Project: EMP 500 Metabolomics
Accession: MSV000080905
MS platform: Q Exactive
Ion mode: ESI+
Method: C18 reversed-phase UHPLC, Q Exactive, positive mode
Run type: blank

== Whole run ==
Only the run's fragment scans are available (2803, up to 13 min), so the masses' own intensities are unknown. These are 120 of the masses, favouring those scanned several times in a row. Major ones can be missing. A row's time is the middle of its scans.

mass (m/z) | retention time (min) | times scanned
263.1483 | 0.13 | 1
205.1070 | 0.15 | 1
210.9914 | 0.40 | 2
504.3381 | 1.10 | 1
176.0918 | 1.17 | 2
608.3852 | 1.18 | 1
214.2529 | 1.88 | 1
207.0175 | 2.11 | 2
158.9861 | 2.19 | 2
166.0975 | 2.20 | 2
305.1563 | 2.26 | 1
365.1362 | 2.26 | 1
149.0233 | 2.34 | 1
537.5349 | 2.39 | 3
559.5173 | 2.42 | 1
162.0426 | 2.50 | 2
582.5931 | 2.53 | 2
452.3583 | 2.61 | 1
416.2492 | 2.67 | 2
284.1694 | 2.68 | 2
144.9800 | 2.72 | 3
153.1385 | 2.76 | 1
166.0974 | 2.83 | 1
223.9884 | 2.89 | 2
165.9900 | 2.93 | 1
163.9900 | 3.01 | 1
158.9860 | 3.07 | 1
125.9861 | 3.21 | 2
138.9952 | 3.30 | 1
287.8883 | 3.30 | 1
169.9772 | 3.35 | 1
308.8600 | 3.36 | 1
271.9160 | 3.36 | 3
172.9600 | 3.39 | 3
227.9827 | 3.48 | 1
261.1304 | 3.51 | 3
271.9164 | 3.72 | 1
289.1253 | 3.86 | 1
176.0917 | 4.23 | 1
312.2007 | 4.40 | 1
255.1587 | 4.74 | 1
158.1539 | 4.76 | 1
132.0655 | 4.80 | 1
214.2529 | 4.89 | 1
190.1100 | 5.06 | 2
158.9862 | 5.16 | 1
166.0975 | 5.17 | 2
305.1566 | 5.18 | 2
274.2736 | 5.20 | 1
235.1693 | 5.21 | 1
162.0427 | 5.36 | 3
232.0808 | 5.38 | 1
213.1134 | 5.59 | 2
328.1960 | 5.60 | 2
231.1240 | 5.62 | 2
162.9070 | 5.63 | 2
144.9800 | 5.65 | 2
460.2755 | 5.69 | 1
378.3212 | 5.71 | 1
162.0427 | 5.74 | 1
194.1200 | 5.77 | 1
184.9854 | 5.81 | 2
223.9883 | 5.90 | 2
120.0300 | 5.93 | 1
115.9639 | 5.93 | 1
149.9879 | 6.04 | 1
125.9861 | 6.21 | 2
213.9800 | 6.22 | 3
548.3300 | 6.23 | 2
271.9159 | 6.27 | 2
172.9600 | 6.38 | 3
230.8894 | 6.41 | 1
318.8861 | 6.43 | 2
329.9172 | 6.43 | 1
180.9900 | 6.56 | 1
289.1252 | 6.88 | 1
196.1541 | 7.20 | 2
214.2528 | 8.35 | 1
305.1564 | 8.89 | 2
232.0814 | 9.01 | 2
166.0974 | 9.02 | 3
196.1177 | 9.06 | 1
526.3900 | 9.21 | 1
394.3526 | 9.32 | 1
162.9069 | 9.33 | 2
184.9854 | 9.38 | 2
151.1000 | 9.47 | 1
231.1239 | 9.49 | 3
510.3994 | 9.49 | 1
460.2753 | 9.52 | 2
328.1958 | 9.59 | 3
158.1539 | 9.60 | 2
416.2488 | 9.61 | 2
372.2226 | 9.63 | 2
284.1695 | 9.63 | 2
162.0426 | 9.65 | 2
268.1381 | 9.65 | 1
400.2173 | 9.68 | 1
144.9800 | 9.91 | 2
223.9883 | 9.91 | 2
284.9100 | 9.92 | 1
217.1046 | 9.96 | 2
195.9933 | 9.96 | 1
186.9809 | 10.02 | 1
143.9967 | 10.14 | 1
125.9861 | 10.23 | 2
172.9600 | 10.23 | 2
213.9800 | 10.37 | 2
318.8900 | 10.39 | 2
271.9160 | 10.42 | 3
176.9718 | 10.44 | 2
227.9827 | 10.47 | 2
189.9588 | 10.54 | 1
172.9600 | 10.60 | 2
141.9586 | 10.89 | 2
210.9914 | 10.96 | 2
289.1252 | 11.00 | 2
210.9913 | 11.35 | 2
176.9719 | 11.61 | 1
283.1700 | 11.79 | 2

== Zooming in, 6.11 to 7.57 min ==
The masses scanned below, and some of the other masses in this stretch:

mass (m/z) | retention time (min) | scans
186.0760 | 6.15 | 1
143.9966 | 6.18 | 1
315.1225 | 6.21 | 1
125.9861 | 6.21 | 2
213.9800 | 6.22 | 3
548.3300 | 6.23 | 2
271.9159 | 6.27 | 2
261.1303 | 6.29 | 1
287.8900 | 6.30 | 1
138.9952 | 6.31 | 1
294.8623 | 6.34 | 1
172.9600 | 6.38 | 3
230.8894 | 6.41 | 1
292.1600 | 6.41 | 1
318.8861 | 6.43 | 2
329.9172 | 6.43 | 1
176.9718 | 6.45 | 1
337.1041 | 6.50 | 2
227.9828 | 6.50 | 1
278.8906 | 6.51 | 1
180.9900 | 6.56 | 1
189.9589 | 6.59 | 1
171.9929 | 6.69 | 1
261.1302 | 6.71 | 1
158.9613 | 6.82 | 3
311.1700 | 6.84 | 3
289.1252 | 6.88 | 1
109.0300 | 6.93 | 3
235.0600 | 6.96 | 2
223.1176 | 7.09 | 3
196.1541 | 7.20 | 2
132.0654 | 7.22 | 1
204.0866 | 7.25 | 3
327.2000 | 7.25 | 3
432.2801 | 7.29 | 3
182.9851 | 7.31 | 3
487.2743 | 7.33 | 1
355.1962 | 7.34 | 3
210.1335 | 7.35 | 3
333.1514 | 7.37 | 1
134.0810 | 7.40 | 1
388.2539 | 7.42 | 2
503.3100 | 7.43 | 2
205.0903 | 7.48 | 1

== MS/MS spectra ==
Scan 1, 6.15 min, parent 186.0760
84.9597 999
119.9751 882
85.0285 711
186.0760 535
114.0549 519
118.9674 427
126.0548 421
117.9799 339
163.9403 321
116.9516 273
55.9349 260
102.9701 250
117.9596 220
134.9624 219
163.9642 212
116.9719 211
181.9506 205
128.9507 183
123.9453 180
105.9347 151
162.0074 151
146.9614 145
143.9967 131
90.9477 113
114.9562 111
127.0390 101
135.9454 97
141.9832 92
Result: Ion formula probably C8H12NO4+. This ion alone may not settle the call. Some main peaks are unassigned, so the spectrum may be mixed.

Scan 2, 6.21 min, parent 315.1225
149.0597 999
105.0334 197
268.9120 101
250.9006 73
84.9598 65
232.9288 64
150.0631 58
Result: Diethylene glycol dibenzoate, O=C(OCCOCCOC(=O)c1ccccc1)c1ccccc1 or a close isomer (C18H18O5, [M+H]+).
Chance of each structure for C18H18O5 [M+H]+: Diethylene glycol dibenzoate, O=C(OCCOCCOC(=O)c1ccccc1)c1ccccc1, p=43%; none of these, p=57%
Peaks: 149.0597 C9H9O2+; 105.0334 C7H5O+

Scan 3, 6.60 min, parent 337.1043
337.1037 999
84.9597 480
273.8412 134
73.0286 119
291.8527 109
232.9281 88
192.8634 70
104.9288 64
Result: Ion formula C18H18NaO5+; adduct and structure open. This ion alone may not settle the call.

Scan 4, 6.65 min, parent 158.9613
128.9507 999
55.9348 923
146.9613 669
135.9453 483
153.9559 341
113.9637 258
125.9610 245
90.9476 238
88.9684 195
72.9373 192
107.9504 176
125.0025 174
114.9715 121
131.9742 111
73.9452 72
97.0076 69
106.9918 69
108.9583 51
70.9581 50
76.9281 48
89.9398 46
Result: Reads as salt cluster ion.

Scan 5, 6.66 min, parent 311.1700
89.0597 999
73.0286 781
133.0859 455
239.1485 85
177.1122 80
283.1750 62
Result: [M+H]+ of C13H26O8, probably O=COCCOCCOCCOCCOCCOCCO.
Chance of each structure for C13H26O8 [M+H]+: O=COCCOCCOCCOCCOCCOCCO, p=71%; O=C(O)CCOCCOCCOCCOCCOCCO, p=3%; none of these, p=26%
Peaks: 283.1750 C12H27O7+ (loss of CO); 239.1485 C10H23O6+ (loss of C3H4O2); 177.1122 C8H17O4+ (*CCOCCOCCOCCO); 89.0597 C4H9O2+ (*CCOCCO); 73.0286 C3H5O2+

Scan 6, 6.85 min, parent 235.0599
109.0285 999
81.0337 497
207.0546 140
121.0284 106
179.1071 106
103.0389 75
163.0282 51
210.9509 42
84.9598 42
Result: [M+H]+ of C12H10O5; a weak lead is Cirsiumaldehyde, O=Cc1ccc(COCc2ccc(C=O)o2)o1 or something close to it.
Chance of each structure for C12H10O5 [M+H]+: Cirsiumaldehyde, O=Cc1ccc(COCc2ccc(C=O)o2)o1, p=28%; none of these, p=72%
Peaks: 121.0284 C7H5O2+; 109.0285 C6H5O2+; 103.0389 C4H7O3+; 81.0337 C5H5O+

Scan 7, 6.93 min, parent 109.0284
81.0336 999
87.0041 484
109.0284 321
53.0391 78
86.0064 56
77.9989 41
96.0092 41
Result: Ion formula C6H5O2+; adduct and structure open.
Peaks: 109.0284 precursor; 81.0336 C5H5O+ (loss of CO); 53.0391 C4H5+ (loss of C2O2)

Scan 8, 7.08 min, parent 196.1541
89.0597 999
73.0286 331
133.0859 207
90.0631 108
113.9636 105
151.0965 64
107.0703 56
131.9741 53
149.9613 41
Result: [M+NH4]+ of C8H18O4; a weak lead is 2-[2-(2-Ethoxyethoxy)ethoxy]ethanol, CCOCCOCCOCCO or something close to it. A better scan would help confirm this.
Chance of each structure for C8H18O4 [M+NH4]+: 2-[2-(2-Ethoxyethoxy)ethoxy]ethanol, CCOCCOCCOCCO, p=42%; none of these, p=58%
Peaks: 151.0965 C6H15O4+ (loss of C2H7N); 107.0703 C4H11O3+ (loss of C4H11NO); 89.0597 C4H9O2+; 73.0286 C3H5O2+

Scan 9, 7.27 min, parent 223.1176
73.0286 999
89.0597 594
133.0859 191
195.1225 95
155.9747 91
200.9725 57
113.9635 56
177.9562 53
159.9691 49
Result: [M+H]+ of C9H18O6; a weak lead is 2-[2-[2-(2-hydroxyethoxy)ethoxy]ethoxy]ethyl formate, O=COCCOCCOCCOCCO or something close to it.
Chance of each structure for C9H18O6 [M+H]+: 2-[2-[2-(2-hydroxyethoxy)ethoxy]ethoxy]ethyl formate, O=COCCOCCOCCOCCO, p=44%; none of these, p=56%
Peaks: 195.1225 C8H19O5+ (loss of CO); 89.0597 C4H9O2+; 73.0286 C3H5O2+

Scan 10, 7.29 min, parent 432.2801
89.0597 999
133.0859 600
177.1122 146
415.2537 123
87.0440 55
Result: [M+NH4]+ of C18H38O10, probably Nonaethylene glycol, OCCOCCOCCOCCOCCOCCOCCOCCOCCO.
Chance of each structure for C18H38O10 [M+NH4]+: Nonaethylene glycol, OCCOCCOCCOCCOCCOCCOCCOCCOCCO, p=88%; none of these, p=12%
Peaks: 415.2537 C18H39O10+ (loss of NH3); 177.1122 C8H17O4+ (*CCOCCOCCOCCO); 89.0597 C4H9O2+ (*CCOCCO); 87.0440 C4H7O2+

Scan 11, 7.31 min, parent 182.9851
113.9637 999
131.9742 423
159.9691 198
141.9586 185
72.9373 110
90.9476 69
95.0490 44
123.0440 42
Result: Reads as inorganic or metal-containing ion.

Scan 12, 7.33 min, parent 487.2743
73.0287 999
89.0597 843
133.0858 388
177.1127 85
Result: Ion formula probably C21H43O12+. This ion alone may not settle the call.
Peaks: 177.1127 C8H17O4+; 89.0597 C4H9O2+; 73.0287 C3H5O2+

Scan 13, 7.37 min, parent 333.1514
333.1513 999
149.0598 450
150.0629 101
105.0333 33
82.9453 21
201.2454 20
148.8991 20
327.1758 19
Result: [M+Na]+ of C13H26O8; best candidate, uncertain: O=COCCOCCOCCOCCOCCOCCO. This ion alone may not settle the call.
Peaks: 333.1513 precursor; 149.0598 C9H9O2+; 105.0333 C7H5O+

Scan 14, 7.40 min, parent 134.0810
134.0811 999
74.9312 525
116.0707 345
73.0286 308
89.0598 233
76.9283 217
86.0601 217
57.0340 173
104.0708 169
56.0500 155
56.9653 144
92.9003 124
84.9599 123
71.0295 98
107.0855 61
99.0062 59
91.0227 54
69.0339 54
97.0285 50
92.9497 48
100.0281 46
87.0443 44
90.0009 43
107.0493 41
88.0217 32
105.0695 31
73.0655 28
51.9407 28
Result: Ion formula C5H12NO3+; adduct and structure open.
Peaks: 134.0811 precursor; 116.0707 C5H10NO2+ (loss of H2O); 104.0708 C4H10NO2+ (loss of CH2O); 89.0598 C4H9O2+ (loss of CH3NO); 87.0443 C4H7O2+ (loss of CH5NO); 86.0601 C4H8NO+ (loss of CH4O2); 73.0655 C4H9O+ (loss of CH3NO2); 73.0286 C3H5O2+ (loss of C2H7NO); 69.0339 C4H5O+; 57.0340 C3H5O+ (loss of C2H7NO2); 56.0500 C3H6N+ (loss of C2H6O3)

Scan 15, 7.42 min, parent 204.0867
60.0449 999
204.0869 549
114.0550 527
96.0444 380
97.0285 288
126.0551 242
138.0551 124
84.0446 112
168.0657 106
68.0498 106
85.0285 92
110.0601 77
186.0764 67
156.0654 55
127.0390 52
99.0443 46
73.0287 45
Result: Level 3: related to the [M+H-H2O]+ ion of Glucosamine, NC1C(O)OC(CO)C(O)C1O, with +C2H2O (+42.0106 Da). That gives C8H14NO5+. The link is tentative.
Peaks: 204.0869 precursor; 186.0764 C8H12NO4+ (loss of H2O); 168.0657 C8H10NO3+ (loss of 2 H2O); 156.0654 C7H10NO3+ (loss of CH4O2); 138.0551 C7H8NO2+; 127.0390 C6H7O3+ (loss of C2H7NO2); 126.0551 C6H8NO2+ (loss of C2H6O3); 114.0550 C5H8NO2+ (loss of C3H6O3); 110.0601 C6H8NO+ (loss of C2H6O4); 99.0443 C5H7O2+; 97.0285 C5H5O2+; 96.0444 C5H6NO+; 85.0285 C4H5O2+; 84.0446 C4H6NO+; 73.0287 C3H5O2+; 68.0498 C4H6N+; 60.0449 C2H6NO+

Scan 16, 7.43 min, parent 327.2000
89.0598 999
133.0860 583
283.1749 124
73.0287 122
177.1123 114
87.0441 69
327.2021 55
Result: Ion formula C14H31O8+; adduct and structure open. Class: Organooxygen compounds.
Peaks: 327.2021 precursor; 283.1749 C12H27O7+ (loss of C2H4O); 177.1123 C8H17O4+; 89.0598 C4H9O2+; 87.0441 C4H7O2+; 73.0287 C3H5O2+

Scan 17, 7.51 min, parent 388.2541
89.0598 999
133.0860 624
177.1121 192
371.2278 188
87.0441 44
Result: [M+NH4]+ of C16H34O9: Octaethylene glycol, OCCOCCOCCOCCOCCOCCOCCOCCO.
Chance of each structure for C16H34O9 [M+NH4]+: Octaethylene glycol, OCCOCCOCCOCCOCCOCCOCCOCCO, p=91%; none of these, p=9%
Peaks: 371.2278 C16H35O9+ (loss of NH3); 177.1121 C8H17O4+ (*CCOCCOCCOCCO); 89.0598 C4H9O2+ (*CCOCCO); 87.0441 C4H7O2+

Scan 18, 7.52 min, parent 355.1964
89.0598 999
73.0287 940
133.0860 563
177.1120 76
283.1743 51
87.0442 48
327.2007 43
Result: C15H31O9+; most likely C15H30O9 as [M+H]+. No structure assigned.
Chance of each structure for C15H30O9 [M+H]+: O=COCCOCCOCCOCCOCCOCCOCCO (in silico), p=22%; none of these, p=78%
Peaks: 327.2007 C14H31O8+ (loss of CO); 283.1743 C12H27O7+ (loss of C3H4O2); 177.1120 C8H17O4+; 89.0598 C4H9O2+; 87.0442 C4H7O2+; 73.0287 C3H5O2+

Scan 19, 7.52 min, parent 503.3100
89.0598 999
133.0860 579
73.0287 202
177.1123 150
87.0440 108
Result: [M+H]+, C22H46O12, OCCOCCOCCOCCOCCOCCOCCOCCOCCOCCOCCO, undecaethylene glycol [level 2].
Peaks: 177.1123 C8H17O4+ (*CCOCCOCCOCCO); 89.0598 C4H9O2+ (*CCOCCO); 87.0440 C4H7O2+

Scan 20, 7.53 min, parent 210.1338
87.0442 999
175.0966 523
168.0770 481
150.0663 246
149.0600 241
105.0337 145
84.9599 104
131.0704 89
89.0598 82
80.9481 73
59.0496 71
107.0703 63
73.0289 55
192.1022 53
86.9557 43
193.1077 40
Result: C8H20NO5+; most likely C8H16O5 as [M+NH4]+. No structure assigned.
Chance of each structure for C8H16O5 [M+NH4]+: 2-[2-[2-(2-hydroxyethoxy)ethoxy]ethoxy]acetaldehyde, O=CCOCCOCCOCCO, p=11%; 2-[2-(1,3-dioxolan-2-ylmethoxy)ethoxy]ethanol, OCCOCCOCC1OCCO1, p=5%; none of these, p=84%
Peaks: 193.1077 C8H17O5+ (loss of NH3); 175.0966 C8H15O4+ (loss of H2O + NH3); 131.0704 C6H11O3+; 107.0703 C4H11O3+; 105.0337 C7H5O+; 89.0598 C4H9O2+; 87.0442 C4H7O2+; 73.0289 C3H5O2+; 59.0496 C3H7O+

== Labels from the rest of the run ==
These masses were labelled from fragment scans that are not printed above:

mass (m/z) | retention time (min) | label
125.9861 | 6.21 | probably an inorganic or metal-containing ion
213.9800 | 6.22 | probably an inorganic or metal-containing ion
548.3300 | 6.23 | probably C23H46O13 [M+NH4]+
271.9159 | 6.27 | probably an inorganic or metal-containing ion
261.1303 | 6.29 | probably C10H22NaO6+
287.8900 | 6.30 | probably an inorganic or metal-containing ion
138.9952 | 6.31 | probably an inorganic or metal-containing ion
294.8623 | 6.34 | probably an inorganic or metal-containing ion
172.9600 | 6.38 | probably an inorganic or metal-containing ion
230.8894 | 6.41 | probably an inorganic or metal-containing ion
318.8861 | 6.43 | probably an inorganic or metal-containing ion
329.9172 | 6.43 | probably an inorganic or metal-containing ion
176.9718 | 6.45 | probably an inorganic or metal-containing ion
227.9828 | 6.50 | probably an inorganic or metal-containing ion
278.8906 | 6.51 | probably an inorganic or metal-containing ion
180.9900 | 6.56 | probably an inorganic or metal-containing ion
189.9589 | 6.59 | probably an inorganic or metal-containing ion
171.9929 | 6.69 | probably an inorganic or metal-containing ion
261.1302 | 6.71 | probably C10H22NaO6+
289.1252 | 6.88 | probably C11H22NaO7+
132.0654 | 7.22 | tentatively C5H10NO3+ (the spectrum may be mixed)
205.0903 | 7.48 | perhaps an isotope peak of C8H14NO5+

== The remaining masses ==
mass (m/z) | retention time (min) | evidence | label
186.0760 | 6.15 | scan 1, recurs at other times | tentatively C8H12NO4+ (the spectrum may be mixed) (perhaps background, or a peak's tail)
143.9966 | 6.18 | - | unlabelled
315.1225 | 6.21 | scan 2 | Diethylene glycol dibenzoate or an isomer, C18H18O5 [M+H]+, usually a lab contaminant
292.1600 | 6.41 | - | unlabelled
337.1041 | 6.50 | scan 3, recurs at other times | probably C18H18NaO5+ (perhaps background, or a peak's tail)
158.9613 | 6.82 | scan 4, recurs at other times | probably a salt cluster ion (perhaps background, or a peak's tail)
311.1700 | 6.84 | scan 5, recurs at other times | likely O=COCCOCCOCCOCCOCCOCCO, C13H26O8 [M+H]+, usually a lab contaminant (perhaps background, or a peak's tail)
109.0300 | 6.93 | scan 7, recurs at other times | C6H5O2+ (perhaps background, or a peak's tail)
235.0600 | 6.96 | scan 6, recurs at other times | tentatively Cirsiumaldehyde or an isomer, C12H10O5 [M+H]+ (perhaps background, or a peak's tail)
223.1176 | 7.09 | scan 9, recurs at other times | tentatively 2-[2-[2-(2-hydroxyethoxy)ethoxy]ethoxy]ethyl formate or an isomer, C9H18O6 [M+H]+, usually a lab contaminant (perhaps background, or a peak's tail)
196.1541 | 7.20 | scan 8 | tentatively 2-[2-(2-Ethoxyethoxy)ethoxy]ethanol or an isomer, C8H18O4 [M+NH4]+, usually a lab contaminant
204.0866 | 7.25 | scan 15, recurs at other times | C8H14NO5+ (perhaps background, or a peak's tail)
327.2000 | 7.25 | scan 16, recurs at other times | C14H31O8+ (perhaps background, or a peak's tail)
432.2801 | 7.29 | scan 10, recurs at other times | likely Nonaethylene glycol, C18H38O10 [M+NH4]+, usually a lab contaminant (perhaps background, or a peak's tail)
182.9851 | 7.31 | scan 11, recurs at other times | probably an inorganic or metal-containing ion (perhaps background, or a peak's tail)
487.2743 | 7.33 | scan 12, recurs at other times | tentatively C21H43O12+ (perhaps background, or a peak's tail)
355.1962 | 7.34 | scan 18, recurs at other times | probably C15H30O9 [M+H]+ (perhaps background, or a peak's tail)
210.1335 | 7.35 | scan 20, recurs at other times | probably C8H16O5 [M+NH4]+ (perhaps background, or a peak's tail)
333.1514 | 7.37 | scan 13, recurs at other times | tentatively O=COCCOCCOCCOCCOCCOCCO, C13H26O8 [M+Na]+, usually a lab contaminant (perhaps background, or a peak's tail)
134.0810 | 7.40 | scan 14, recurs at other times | C5H12NO3+ (perhaps background, or a peak's tail)
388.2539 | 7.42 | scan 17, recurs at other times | Octaethylene glycol, C16H34O9 [M+NH4]+, usually a lab contaminant (perhaps background, or a peak's tail)
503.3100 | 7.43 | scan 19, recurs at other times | putatively undecaethylene glycol, C22H46O12 [M+H]+, usually a lab contaminant (perhaps background, or a peak's tail)